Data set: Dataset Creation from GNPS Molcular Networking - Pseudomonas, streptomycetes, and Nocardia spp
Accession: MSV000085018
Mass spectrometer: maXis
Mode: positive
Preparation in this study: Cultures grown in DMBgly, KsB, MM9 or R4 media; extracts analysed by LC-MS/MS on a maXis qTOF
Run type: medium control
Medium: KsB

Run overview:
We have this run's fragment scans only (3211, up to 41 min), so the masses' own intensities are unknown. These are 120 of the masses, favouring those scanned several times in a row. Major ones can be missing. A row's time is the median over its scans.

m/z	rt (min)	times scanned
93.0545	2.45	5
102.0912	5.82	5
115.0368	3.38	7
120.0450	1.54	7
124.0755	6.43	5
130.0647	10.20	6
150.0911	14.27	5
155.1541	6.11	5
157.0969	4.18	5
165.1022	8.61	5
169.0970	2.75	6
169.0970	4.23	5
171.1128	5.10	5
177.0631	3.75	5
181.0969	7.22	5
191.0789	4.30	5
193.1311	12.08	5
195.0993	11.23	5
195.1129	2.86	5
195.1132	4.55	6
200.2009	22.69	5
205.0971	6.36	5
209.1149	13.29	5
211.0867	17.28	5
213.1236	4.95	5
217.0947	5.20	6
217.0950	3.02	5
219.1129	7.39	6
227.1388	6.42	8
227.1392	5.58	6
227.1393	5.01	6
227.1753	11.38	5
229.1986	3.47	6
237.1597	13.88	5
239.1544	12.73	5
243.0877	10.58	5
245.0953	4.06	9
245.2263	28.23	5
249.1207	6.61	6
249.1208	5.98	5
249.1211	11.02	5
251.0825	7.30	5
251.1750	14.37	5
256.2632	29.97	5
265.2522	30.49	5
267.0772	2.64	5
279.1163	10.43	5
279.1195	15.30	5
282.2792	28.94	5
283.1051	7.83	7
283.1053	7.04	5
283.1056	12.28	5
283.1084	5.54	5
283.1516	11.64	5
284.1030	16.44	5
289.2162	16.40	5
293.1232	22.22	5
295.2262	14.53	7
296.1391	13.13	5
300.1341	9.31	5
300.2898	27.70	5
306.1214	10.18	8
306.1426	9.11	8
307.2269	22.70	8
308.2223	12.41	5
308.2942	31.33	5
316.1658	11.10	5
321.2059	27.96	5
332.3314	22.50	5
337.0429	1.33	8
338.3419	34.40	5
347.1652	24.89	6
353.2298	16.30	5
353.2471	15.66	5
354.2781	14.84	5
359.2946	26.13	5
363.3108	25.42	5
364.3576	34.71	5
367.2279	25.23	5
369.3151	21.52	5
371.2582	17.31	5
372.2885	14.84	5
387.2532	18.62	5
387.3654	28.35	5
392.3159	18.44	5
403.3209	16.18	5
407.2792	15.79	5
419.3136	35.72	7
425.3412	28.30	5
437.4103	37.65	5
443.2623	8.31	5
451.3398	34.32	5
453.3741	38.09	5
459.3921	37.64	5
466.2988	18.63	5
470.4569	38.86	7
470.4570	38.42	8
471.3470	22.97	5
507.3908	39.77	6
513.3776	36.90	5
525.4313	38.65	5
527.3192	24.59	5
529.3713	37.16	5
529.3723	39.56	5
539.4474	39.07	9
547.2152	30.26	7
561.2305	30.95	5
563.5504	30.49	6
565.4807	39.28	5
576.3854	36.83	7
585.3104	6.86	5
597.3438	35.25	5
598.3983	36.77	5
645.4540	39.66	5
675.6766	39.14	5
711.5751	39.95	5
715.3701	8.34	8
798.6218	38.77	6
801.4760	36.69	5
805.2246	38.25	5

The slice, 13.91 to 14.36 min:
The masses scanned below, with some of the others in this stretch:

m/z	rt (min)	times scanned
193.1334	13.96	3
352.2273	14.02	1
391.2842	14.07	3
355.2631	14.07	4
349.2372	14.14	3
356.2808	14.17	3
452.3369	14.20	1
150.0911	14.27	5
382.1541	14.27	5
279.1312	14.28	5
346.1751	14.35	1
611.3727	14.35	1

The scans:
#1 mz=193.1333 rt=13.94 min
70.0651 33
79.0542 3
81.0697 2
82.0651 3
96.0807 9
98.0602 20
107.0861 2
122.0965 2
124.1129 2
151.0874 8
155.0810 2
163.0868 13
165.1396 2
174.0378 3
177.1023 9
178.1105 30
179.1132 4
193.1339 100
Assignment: Likely formula C11H16N2O ([M+H]+, ion C11H17N2O+).
Peak assignments:
  70.0651 = C4H8N+ (loss of C7H9NO)
  79.0542 = C6H7+ (loss of C5H10N2O)
  81.0697 = C6H9+ (loss of C5H8N2O)
  82.0651 = C5H8N+ (loss of C6H9NO)
  96.0807 = C6H10N+ (loss of C5H7NO)
  98.0602 = C5H8NO+ (loss of C6H9N)
  107.0861 = C8H11+ (loss of C3H6N2O)
  122.0965 = C8H12N+ (loss of C3H5NO)
  124.1129 = C8H14N+ (loss of C3H3NO)
  151.0874 = C8H11N2O+ (loss of C3H6)
  163.0868 = C9H11N2O+ (loss of C2H6)
  165.1396 = C10H17N2+ (loss of CO)
  177.1023 = C10H13N2O+ (loss of CH4)
  178.1105 = C10H14N2O+•
  193.1339 = C11H17N2O+ precursor

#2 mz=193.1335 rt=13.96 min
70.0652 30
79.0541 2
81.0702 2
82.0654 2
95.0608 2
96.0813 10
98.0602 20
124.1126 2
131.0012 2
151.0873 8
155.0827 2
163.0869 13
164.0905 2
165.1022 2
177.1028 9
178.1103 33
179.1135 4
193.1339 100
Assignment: Likely formula C11H16N2O ([M+H]+, ion C11H17N2O+).
Peak assignments:
  70.0652 = C4H8N+ (loss of C7H9NO)
  79.0541 = C6H7+ (loss of C5H10N2O)
  81.0702 = C6H9+ (loss of C5H8N2O)
  82.0654 = C5H8N+ (loss of C6H9NO)
  95.0608 = C5H7N2+ (loss of C6H10O)
  96.0813 = C6H10N+ (loss of C5H7NO)
  98.0602 = C5H8NO+ (loss of C6H9N)
  124.1126 = C8H14N+ (loss of C3H3NO)
  151.0873 = C8H11N2O+ (loss of C3H6)
  163.0869 = C9H11N2O+ (loss of C2H6)
  165.1022 = C9H13N2O+ (loss of C2H4)
  177.1028 = C10H13N2O+ (loss of CH4)
  178.1103 = C10H14N2O+•
  193.1339 = C11H17N2O+ precursor

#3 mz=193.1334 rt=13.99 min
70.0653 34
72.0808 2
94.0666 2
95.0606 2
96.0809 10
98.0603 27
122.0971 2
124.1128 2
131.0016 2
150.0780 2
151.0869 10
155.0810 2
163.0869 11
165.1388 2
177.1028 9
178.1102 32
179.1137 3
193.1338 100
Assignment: Likely formula C11H16N2O ([M+H]+, ion C11H17N2O+).
Peak assignments:
  70.0653 = C4H8N+ (loss of C7H9NO)
  72.0808 = C4H10N+ (loss of C7H7NO)
  95.0606 = C5H7N2+ (loss of C6H10O)
  96.0809 = C6H10N+ (loss of C5H7NO)
  98.0603 = C5H8NO+ (loss of C6H9N)
  122.0971 = C8H12N+ (loss of C3H5NO)
  124.1128 = C8H14N+ (loss of C3H3NO)
  151.0869 = C8H11N2O+ (loss of C3H6)
  163.0869 = C9H11N2O+ (loss of C2H6)
  165.1388 = C10H17N2+ (loss of CO)
  177.1028 = C10H13N2O+ (loss of CH4)
  178.1102 = C10H14N2O+•
  193.1338 = C11H17N2O+ precursor

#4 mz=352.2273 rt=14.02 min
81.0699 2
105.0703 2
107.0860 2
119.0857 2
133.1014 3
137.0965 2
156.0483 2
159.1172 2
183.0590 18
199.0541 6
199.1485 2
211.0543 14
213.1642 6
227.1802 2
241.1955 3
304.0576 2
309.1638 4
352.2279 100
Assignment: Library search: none. No confident formula. By mass alone: 159.1172 C12H15+, 137.0965 C9H13O+, 133.1014 C10H13+, 119.0857 C9H11+, 107.0860 C8H11+, 105.0703 C8H9+, 81.0699 C6H9+.

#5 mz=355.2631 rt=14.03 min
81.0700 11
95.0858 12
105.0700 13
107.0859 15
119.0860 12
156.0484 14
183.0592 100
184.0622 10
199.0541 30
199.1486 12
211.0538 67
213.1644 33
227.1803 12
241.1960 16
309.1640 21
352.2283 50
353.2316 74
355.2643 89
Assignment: Best ion formula, uncertain: C24H35O2+. May be an in-source fragment. Much of the strong signal is not assigned to this ion.

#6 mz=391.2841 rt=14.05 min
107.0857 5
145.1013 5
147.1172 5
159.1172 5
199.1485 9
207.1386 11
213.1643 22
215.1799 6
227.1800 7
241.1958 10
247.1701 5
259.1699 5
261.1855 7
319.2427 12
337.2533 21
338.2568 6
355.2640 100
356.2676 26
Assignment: Level 2: cholic acid | C24H40O5 | [M+H-H2O]+ | CC(CCC(=O)O)C1CCC2C3C(O)CC4CC(O)CCC4(C)C3CC(O)C12C. Compound class: Steroids and steroid derivatives.
Peak assignments:
  107.0857 = C8H11+
  145.1013 = C11H13+
  147.1172 = C11H15+
  159.1172 = C12H15+
  199.1485 = C15H19+ (loss of C9H20O4)
  207.1386 = C13H19O2+ (loss of C11H20O2)
  213.1643 = C16H21+ (loss of C8H18O4)
  215.1799 = C16H23+ (loss of C8H16O4)
  227.1800 = C17H23+ (loss of C7H16O4)
  241.1958 = C18H25+ (loss of C6H14O4)
  247.1701 = C16H23O2+ (loss of C8H16O2)
  259.1699 = C17H23O2+ (loss of C7H16O2)
  261.1855 = C17H25O2+ (loss of C7H14O2)
  319.2427 = C24H31+
  337.2533 = C24H33O+ (loss of 3 H2O)
  355.2640 = C24H35O2+ (loss of 2 H2O)

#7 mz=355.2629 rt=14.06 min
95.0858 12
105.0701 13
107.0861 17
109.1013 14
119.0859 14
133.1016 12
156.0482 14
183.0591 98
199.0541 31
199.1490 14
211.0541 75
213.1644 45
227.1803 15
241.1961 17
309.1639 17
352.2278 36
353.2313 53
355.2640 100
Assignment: Likely formula C24H38O4 ([M+H-2H2O]+, ion C24H35O2+). Much of the strong signal is not assigned to this ion.

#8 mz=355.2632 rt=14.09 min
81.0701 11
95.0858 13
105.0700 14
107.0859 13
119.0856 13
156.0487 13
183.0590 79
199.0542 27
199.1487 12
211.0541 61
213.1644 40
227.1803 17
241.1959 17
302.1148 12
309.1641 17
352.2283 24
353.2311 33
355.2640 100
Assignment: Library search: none. No confident formula. By mass alone: 119.0856 C9H11+, 107.0859 C8H11+, 105.0700 C8H9+, 95.0858 C7H11+, 81.0701 C6H9+.

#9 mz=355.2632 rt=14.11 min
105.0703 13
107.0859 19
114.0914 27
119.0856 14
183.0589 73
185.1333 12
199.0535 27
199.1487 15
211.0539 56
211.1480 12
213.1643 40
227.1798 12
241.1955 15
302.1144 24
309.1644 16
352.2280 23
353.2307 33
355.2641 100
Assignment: Best ion formula, uncertain: C24H35O2+. May be an in-source fragment.
Peak assignments:
  105.0703 = C8H9+
  107.0859 = C8H11+
  119.0856 = C9H11+
  185.1333 = C14H17+ (loss of C10H18O2)
  199.1487 = C15H19+ (loss of C9H16O2)
  211.1480 = C16H19+ (loss of C8H16O2)
  213.1643 = C16H21+ (loss of C8H14O2)
  227.1798 = C17H23+ (loss of C7H12O2)
  241.1955 = C18H25+ (loss of C6H10O2)
  355.2641 = C24H35O2+ precursor

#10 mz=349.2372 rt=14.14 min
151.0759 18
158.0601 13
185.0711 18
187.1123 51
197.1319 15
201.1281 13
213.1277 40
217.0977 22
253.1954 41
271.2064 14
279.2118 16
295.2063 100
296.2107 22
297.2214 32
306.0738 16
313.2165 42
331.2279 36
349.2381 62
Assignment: Likely formula C21H32O4 ([M+H]+, ion C21H33O4+).
Peak assignments:
  151.0759 = C9H11O2+ (loss of C12H22O2)
  187.1123 = C13H15O+ (loss of C8H18O3)
  201.1281 = C14H17O+ (loss of C7H16O3)
  253.1954 = C19H25+
  271.2064 = C19H27O+ (loss of C2H6O3)
  295.2063 = C21H27O+ (loss of 3 H2O)
  313.2165 = C21H29O2+ (loss of 2 H2O)
  331.2279 = C21H31O3+ (loss of H2O)
  349.2381 = C21H33O4+ precursor
Chance of each structure for C21H32O4 [M+H]+:
  0.32 CC(=O)C1(O)CCC2C3CCC4CC(O)CCC4(C)C3C(=O)CC21C
  0.10 CC(=O)C1CC(O)C2C3CC=C4CC(O)CCC4(C)C3C(O)CC12C
  0.08 16alpha,17alpha-dihydroxypregnenolone, CC(=O)C1(O)C(O)CC2C3CC=C4CC(O)CCC4(C)C3CCC21C
  0.04 CC(=O)C1(OO)CCC2C3CC=C4CC(O)CCC4(C)C3CCC21C
  0.04 CC(=O)C1CCC2C3C(=O)CC4CC(O)CCC4(C)C3C(O)CC12C
  0.42 not listed

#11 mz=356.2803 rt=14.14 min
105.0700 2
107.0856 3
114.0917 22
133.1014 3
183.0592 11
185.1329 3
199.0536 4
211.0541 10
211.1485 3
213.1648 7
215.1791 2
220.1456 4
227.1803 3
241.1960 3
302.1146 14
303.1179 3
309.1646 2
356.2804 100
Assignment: Best ion formula, uncertain: C20H38NO4+. This scan alone may not settle the call.

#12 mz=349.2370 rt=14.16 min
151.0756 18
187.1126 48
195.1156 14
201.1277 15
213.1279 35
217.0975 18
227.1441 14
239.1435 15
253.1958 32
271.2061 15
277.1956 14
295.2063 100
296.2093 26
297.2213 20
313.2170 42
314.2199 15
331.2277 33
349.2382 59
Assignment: Likely formula C21H32O4 ([M+H]+, ion C21H33O4+).
Peak assignments:
  151.0756 = C9H11O2+ (loss of C12H22O2)
  187.1126 = C13H15O+ (loss of C8H18O3)
  201.1277 = C14H17O+ (loss of C7H16O3)
  253.1958 = C19H25+
  271.2061 = C19H27O+ (loss of C2H6O3)
  277.1956 = C21H25+
  295.2063 = C21H27O+ (loss of 3 H2O)
  313.2170 = C21H29O2+ (loss of 2 H2O)
  331.2277 = C21H31O3+ (loss of H2O)
  349.2382 = C21H33O4+ precursor
Chance of each structure for C21H32O4 [M+H]+:
  0.32 CC(=O)C1(O)CCC2C3CCC4CC(O)CCC4(C)C3C(=O)CC21C
  0.10 CC(=O)C1CC(O)C2C3CC=C4CC(O)CCC4(C)C3C(O)CC12C
  0.08 16alpha,17alpha-dihydroxypregnenolone, CC(=O)C1(O)C(O)CC2C3CC=C4CC(O)CCC4(C)C3CCC21C
  0.04 CC(=O)C1(OO)CCC2C3CC=C4CC(O)CCC4(C)C3CCC21C
  0.04 CC(=O)C1CCC2C3C(=O)CC4CC(O)CCC4(C)C3C(O)CC12C
  0.42 not listed

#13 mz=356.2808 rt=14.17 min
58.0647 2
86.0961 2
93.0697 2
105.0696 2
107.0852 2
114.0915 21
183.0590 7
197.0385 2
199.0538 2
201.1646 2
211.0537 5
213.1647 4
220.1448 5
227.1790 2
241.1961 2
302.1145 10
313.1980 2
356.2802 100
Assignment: Best ion formula, uncertain: C20H38NO4+. This scan alone may not settle the call.

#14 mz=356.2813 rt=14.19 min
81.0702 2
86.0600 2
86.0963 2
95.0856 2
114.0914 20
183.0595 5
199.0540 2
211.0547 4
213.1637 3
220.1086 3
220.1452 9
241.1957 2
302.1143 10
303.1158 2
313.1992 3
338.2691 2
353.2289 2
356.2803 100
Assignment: Best ion formula, uncertain: C20H38NO4+. This scan alone may not settle the call.

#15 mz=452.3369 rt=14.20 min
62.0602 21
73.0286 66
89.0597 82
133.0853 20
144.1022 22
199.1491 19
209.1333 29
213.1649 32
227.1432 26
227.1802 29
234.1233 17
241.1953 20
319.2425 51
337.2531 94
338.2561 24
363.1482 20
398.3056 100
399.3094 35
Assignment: Likely formula C26H45NO5 ([M+H]+, ion C26H46NO5+). Class: Steroids and steroid derivatives.
Peak assignments:
  62.0602 = C2H8NO+
  73.0286 = C3H5O2+
  144.1022 = C7H14NO2+
  199.1491 = C15H19+
  209.1333 = C16H17+
  213.1649 = C16H21+
  227.1432 = C16H19O+
  227.1802 = C17H23+
  241.1953 = C18H25+
  319.2425 = C24H31+
  337.2531 = C24H33O+
  398.3056 = C26H40NO2+ (loss of 3 H2O)
Chance of each structure for C26H45NO5 [M+H]+:
  0.14 CC(CCC(=O)OCCN)C1CCC2C3C(O)CC4CC(O)CCC4(C)C3CC(O)C12C
  0.03 CC(CCC(=O)NCCO)C1CCC2C3C(O)CC4CC(O)CCC4(C)C3CC(O)C12C (in silico)
  0.83 not listed

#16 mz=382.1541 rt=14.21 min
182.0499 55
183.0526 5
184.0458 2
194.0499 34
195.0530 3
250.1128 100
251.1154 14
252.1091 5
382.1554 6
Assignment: [M+H]+ of C16H23N5O4S, probably CSc1nc(NCC=C(C)C)c2ncn(C3OC(CO)C(O)C3O)c2n1. Class: Purine nucleosides.
Peak assignments:
  182.0499 = C6H8N5S+
  194.0499 = C7H8N5S+ (loss of C9H16O4)
  250.1128 = C11H16N5S+ (loss of C5H8O4)
  252.1091 = C10H14N5O3+ (loss of C6H10OS)
  382.1554 = C16H24N5O4S+ precursor
Chance of each structure for C16H23N5O4S [M+H]+:
  0.75 CSc1nc(NCC=C(C)C)c2ncn(C3OC(CO)C(O)C3O)c2n1
  0.25 not listed

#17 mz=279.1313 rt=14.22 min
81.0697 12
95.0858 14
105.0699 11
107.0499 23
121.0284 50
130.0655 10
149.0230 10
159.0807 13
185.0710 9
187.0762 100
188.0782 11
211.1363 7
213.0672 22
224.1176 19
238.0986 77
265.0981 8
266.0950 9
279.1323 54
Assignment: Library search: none. No confident formula. By mass alone: 107.0499 C7H7O+, 105.0699 C8H9+, 95.0858 C7H11+, 81.0697 C6H9+.

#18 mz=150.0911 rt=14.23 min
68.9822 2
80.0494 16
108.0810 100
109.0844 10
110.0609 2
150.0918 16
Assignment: [M+H]+ of C9H11NO; best candidate, uncertain: 5-acetyl-2,3-dihydro-1H-pyrrolizine, CC(=O)c1ccc2n1CCC2.
Peak assignments:
  80.0494 = C5H6N+ (loss of C4H6O)
  108.0810 = C7H10N+ (loss of C2H2O)
  150.0918 = C9H12NO+ precursor
Chance of each structure for C9H11NO [M+H]+:
  0.51 5-acetyl-2,3-dihydro-1H-pyrrolizine, CC(=O)c1ccc2n1CCC2
  0.49 not listed

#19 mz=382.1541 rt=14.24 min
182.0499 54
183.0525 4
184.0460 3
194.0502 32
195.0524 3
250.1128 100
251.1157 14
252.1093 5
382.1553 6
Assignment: [M+H]+ of C16H23N5O4S, probably CSc1nc(NCC=C(C)C)c2ncn(C3OC(CO)C(O)C3O)c2n1. Class: Purine nucleosides.
Peak assignments:
  182.0499 = C6H8N5S+
  194.0502 = C7H8N5S+ (loss of C9H16O4)
  250.1128 = C11H16N5S+ (loss of C5H8O4)
  252.1093 = C10H14N5O3+ (loss of C6H10OS)
  382.1553 = C16H24N5O4S+ precursor
Chance of each structure for C16H23N5O4S [M+H]+:
  0.75 CSc1nc(NCC=C(C)C)c2ncn(C3OC(CO)C(O)C3O)c2n1
  0.25 not listed

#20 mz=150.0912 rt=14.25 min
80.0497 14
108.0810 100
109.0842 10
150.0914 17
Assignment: [M+H]+ of C9H11NO; best candidate, uncertain: 5-acetyl-2,3-dihydro-1H-pyrrolizine, CC(=O)c1ccc2n1CCC2.
Peak assignments:
  80.0497 = C5H6N+ (loss of C4H6O)
  108.0810 = C7H10N+ (loss of C2H2O)
  150.0914 = C9H12NO+ precursor
Chance of each structure for C9H11NO [M+H]+:
  0.51 5-acetyl-2,3-dihydro-1H-pyrrolizine, CC(=O)c1ccc2n1CCC2
  0.49 not listed

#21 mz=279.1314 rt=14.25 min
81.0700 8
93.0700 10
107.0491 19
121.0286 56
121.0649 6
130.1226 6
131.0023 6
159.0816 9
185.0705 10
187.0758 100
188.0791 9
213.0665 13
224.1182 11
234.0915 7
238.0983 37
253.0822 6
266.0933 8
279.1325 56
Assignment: Best ion formula, uncertain: C12H20N2NaO4+. Class: Carboxylic acids and derivatives. This ion alone may not settle the call.
Peak assignments:
  81.0700 = C6H9+ (loss of C6H11N2NaO4)
  93.0700 = C7H9+ (loss of C5H11N2NaO4)
  107.0491 = C7H7O+ (loss of C5H13N2NaO3)
  121.0286 = C7H5O2+
  121.0649 = C8H9O+ (loss of C4H11N2NaO3)
  130.1226 = C7H16NO+ (loss of C5H4NNaO3)
  159.0816 = C11H11O+
  187.0758 = C12H11O2+
  279.1325 = C12H20N2NaO4+ precursor

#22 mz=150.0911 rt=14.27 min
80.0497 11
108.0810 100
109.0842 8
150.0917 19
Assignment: [M+H]+ of C9H11NO; best candidate, uncertain: 5-acetyl-2,3-dihydro-1H-pyrrolizine, CC(=O)c1ccc2n1CCC2.
Peak assignments:
  80.0497 = C5H6N+ (loss of C4H6O)
  108.0810 = C7H10N+ (loss of C2H2O)
  150.0917 = C9H12NO+ precursor
Chance of each structure for C9H11NO [M+H]+:
  0.51 5-acetyl-2,3-dihydro-1H-pyrrolizine, CC(=O)c1ccc2n1CCC2
  0.49 not listed

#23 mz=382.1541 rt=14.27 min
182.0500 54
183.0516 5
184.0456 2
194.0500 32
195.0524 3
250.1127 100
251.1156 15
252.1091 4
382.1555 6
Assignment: [M+H]+ of C16H23N5O4S, probably CSc1nc(NCC=C(C)C)c2ncn(C3OC(CO)C(O)C3O)c2n1. Class: Purine nucleosides.
Peak assignments:
  182.0500 = C6H8N5S+
  194.0500 = C7H8N5S+ (loss of C9H16O4)
  250.1127 = C11H16N5S+ (loss of C5H8O4)
  252.1091 = C10H14N5O3+ (loss of C6H10OS)
  382.1555 = C16H24N5O4S+ precursor
Chance of each structure for C16H23N5O4S [M+H]+:
  0.75 CSc1nc(NCC=C(C)C)c2ncn(C3OC(CO)C(O)C3O)c2n1
  0.25 not listed

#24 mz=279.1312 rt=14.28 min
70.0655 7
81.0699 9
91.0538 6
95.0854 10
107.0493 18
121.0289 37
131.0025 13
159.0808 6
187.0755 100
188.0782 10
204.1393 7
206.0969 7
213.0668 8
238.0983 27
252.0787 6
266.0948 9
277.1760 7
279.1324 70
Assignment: Best ion formula, uncertain: C12H20N2NaO4+. This ion alone may not settle the call.
Peak assignments:
  70.0655 = C4H8N+
  81.0699 = C6H9+ (loss of C6H11N2NaO4)
  91.0538 = C7H7+ (loss of C5H13N2NaO4)
  95.0854 = C7H11+ (loss of C5H9N2NaO4)
  107.0493 = C7H7O+ (loss of C5H13N2NaO3)
  121.0289 = C7H5O2+
  159.0808 = C11H11O+
  187.0755 = C12H11O2+
  279.1324 = C12H20N2NaO4+ precursor

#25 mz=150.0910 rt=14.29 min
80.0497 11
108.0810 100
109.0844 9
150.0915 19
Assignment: [M+H]+ of C9H11NO; best candidate, uncertain: 5-acetyl-2,3-dihydro-1H-pyrrolizine, CC(=O)c1ccc2n1CCC2.
Peak assignments:
  80.0497 = C5H6N+ (loss of C4H6O)
  108.0810 = C7H10N+ (loss of C2H2O)
  150.0915 = C9H12NO+ precursor
Chance of each structure for C9H11NO [M+H]+:
  0.51 5-acetyl-2,3-dihydro-1H-pyrrolizine, CC(=O)c1ccc2n1CCC2
  0.49 not listed

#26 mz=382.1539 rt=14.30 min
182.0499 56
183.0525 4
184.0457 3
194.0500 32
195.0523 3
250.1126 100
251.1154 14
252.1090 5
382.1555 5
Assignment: [M+H]+ of C16H23N5O4S, probably CSc1nc(NCC=C(C)C)c2ncn(C3OC(CO)C(O)C3O)c2n1. Class: Purine nucleosides.
Peak assignments:
  182.0499 = C6H8N5S+
  194.0500 = C7H8N5S+ (loss of C9H16O4)
  250.1126 = C11H16N5S+ (loss of C5H8O4)
  252.1090 = C10H14N5O3+ (loss of C6H10OS)
  382.1555 = C16H24N5O4S+ precursor
Chance of each structure for C16H23N5O4S [M+H]+:
  0.75 CSc1nc(NCC=C(C)C)c2ncn(C3OC(CO)C(O)C3O)c2n1
  0.25 not listed

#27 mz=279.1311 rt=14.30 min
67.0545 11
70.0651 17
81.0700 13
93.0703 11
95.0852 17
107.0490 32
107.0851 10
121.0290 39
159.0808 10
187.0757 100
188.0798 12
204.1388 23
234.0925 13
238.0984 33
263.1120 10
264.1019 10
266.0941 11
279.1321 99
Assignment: Best ion formula, uncertain: C12H20N2NaO4+. This ion alone may not settle the call.
Peak assignments:
  67.0545 = C5H7+
  70.0651 = C4H8N+
  81.0700 = C6H9+ (loss of C6H11N2NaO4)
  93.0703 = C7H9+ (loss of C5H11N2NaO4)
  95.0852 = C7H11+ (loss of C5H9N2NaO4)
  107.0490 = C7H7O+ (loss of C5H13N2NaO3)
  107.0851 = C8H11+ (loss of C4H9N2NaO4)
  121.0290 = C7H5O2+
  159.0808 = C11H11O+
  187.0757 = C12H11O2+
  279.1321 = C12H20N2NaO4+ precursor

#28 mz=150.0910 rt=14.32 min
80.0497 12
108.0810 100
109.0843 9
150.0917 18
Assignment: [M+H]+ of C9H11NO; best candidate, uncertain: 5-acetyl-2,3-dihydro-1H-pyrrolizine, CC(=O)c1ccc2n1CCC2.
Peak assignments:
  80.0497 = C5H6N+ (loss of C4H6O)
  108.0810 = C7H10N+ (loss of C2H2O)
  150.0917 = C9H12NO+ precursor
Chance of each structure for C9H11NO [M+H]+:
  0.51 5-acetyl-2,3-dihydro-1H-pyrrolizine, CC(=O)c1ccc2n1CCC2
  0.49 not listed

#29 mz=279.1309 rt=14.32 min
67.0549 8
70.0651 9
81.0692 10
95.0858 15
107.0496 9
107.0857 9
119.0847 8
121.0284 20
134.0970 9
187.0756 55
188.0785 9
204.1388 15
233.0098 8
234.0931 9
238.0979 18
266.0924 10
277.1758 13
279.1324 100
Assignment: Best ion formula, uncertain: C12H20N2NaO4+. This ion alone may not settle the call.
Peak assignments:
  67.0549 = C5H7+
  70.0651 = C4H8N+
  81.0692 = C6H9+ (loss of C6H11N2NaO4)
  95.0858 = C7H11+ (loss of C5H9N2NaO4)
  107.0496 = C7H7O+ (loss of C5H13N2NaO3)
  107.0857 = C8H11+ (loss of C4H9N2NaO4)
  121.0284 = C7H5O2+
  134.0970 = C9H12N+ (loss of C3H8NNaO4)
  187.0756 = C12H11O2+
  279.1324 = C12H20N2NaO4+ precursor

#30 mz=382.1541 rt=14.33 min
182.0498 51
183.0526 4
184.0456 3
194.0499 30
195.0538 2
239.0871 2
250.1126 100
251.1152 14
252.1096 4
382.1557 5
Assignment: [M+H]+ of C16H23N5O4S, probably CSc1nc(NCC=C(C)C)c2ncn(C3OC(CO)C(O)C3O)c2n1. Class: Purine nucleosides.
Peak assignments:
  182.0498 = C6H8N5S+
  194.0499 = C7H8N5S+ (loss of C9H16O4)
  250.1126 = C11H16N5S+ (loss of C5H8O4)
  252.1096 = C10H14N5O3+ (loss of C6H10OS)
  382.1557 = C16H24N5O4S+ precursor
Chance of each structure for C16H23N5O4S [M+H]+:
  0.75 CSc1nc(NCC=C(C)C)c2ncn(C3OC(CO)C(O)C3O)c2n1
  0.25 not listed

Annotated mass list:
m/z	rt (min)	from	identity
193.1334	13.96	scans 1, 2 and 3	probably C11H16N2O [M+H]+
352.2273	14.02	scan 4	not assigned
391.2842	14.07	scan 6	putatively cholic acid, C24H40O5 [M+H-H2O]+
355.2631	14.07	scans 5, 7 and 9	probably C24H38O4 [M+H-2H2O]+ (the spectrum may be mixed)
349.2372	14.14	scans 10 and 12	probably C21H32O4 [M+H]+
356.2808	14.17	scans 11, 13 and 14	tentatively C20H38NO4+
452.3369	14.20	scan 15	probably C26H45NO5 [M+H]+
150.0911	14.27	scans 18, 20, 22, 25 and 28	tentatively 5-acetyl-2,3-dihydro-1H-pyrrolizine, C9H11NO [M+H]+
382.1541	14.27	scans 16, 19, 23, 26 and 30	likely CSc1nc(NCC=C(C)C)c2ncn(C3OC(CO)C(O)C3O)c2n1, C16H23N5O4S [M+H]+
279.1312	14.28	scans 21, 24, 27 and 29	tentatively C12H20N2NaO4+
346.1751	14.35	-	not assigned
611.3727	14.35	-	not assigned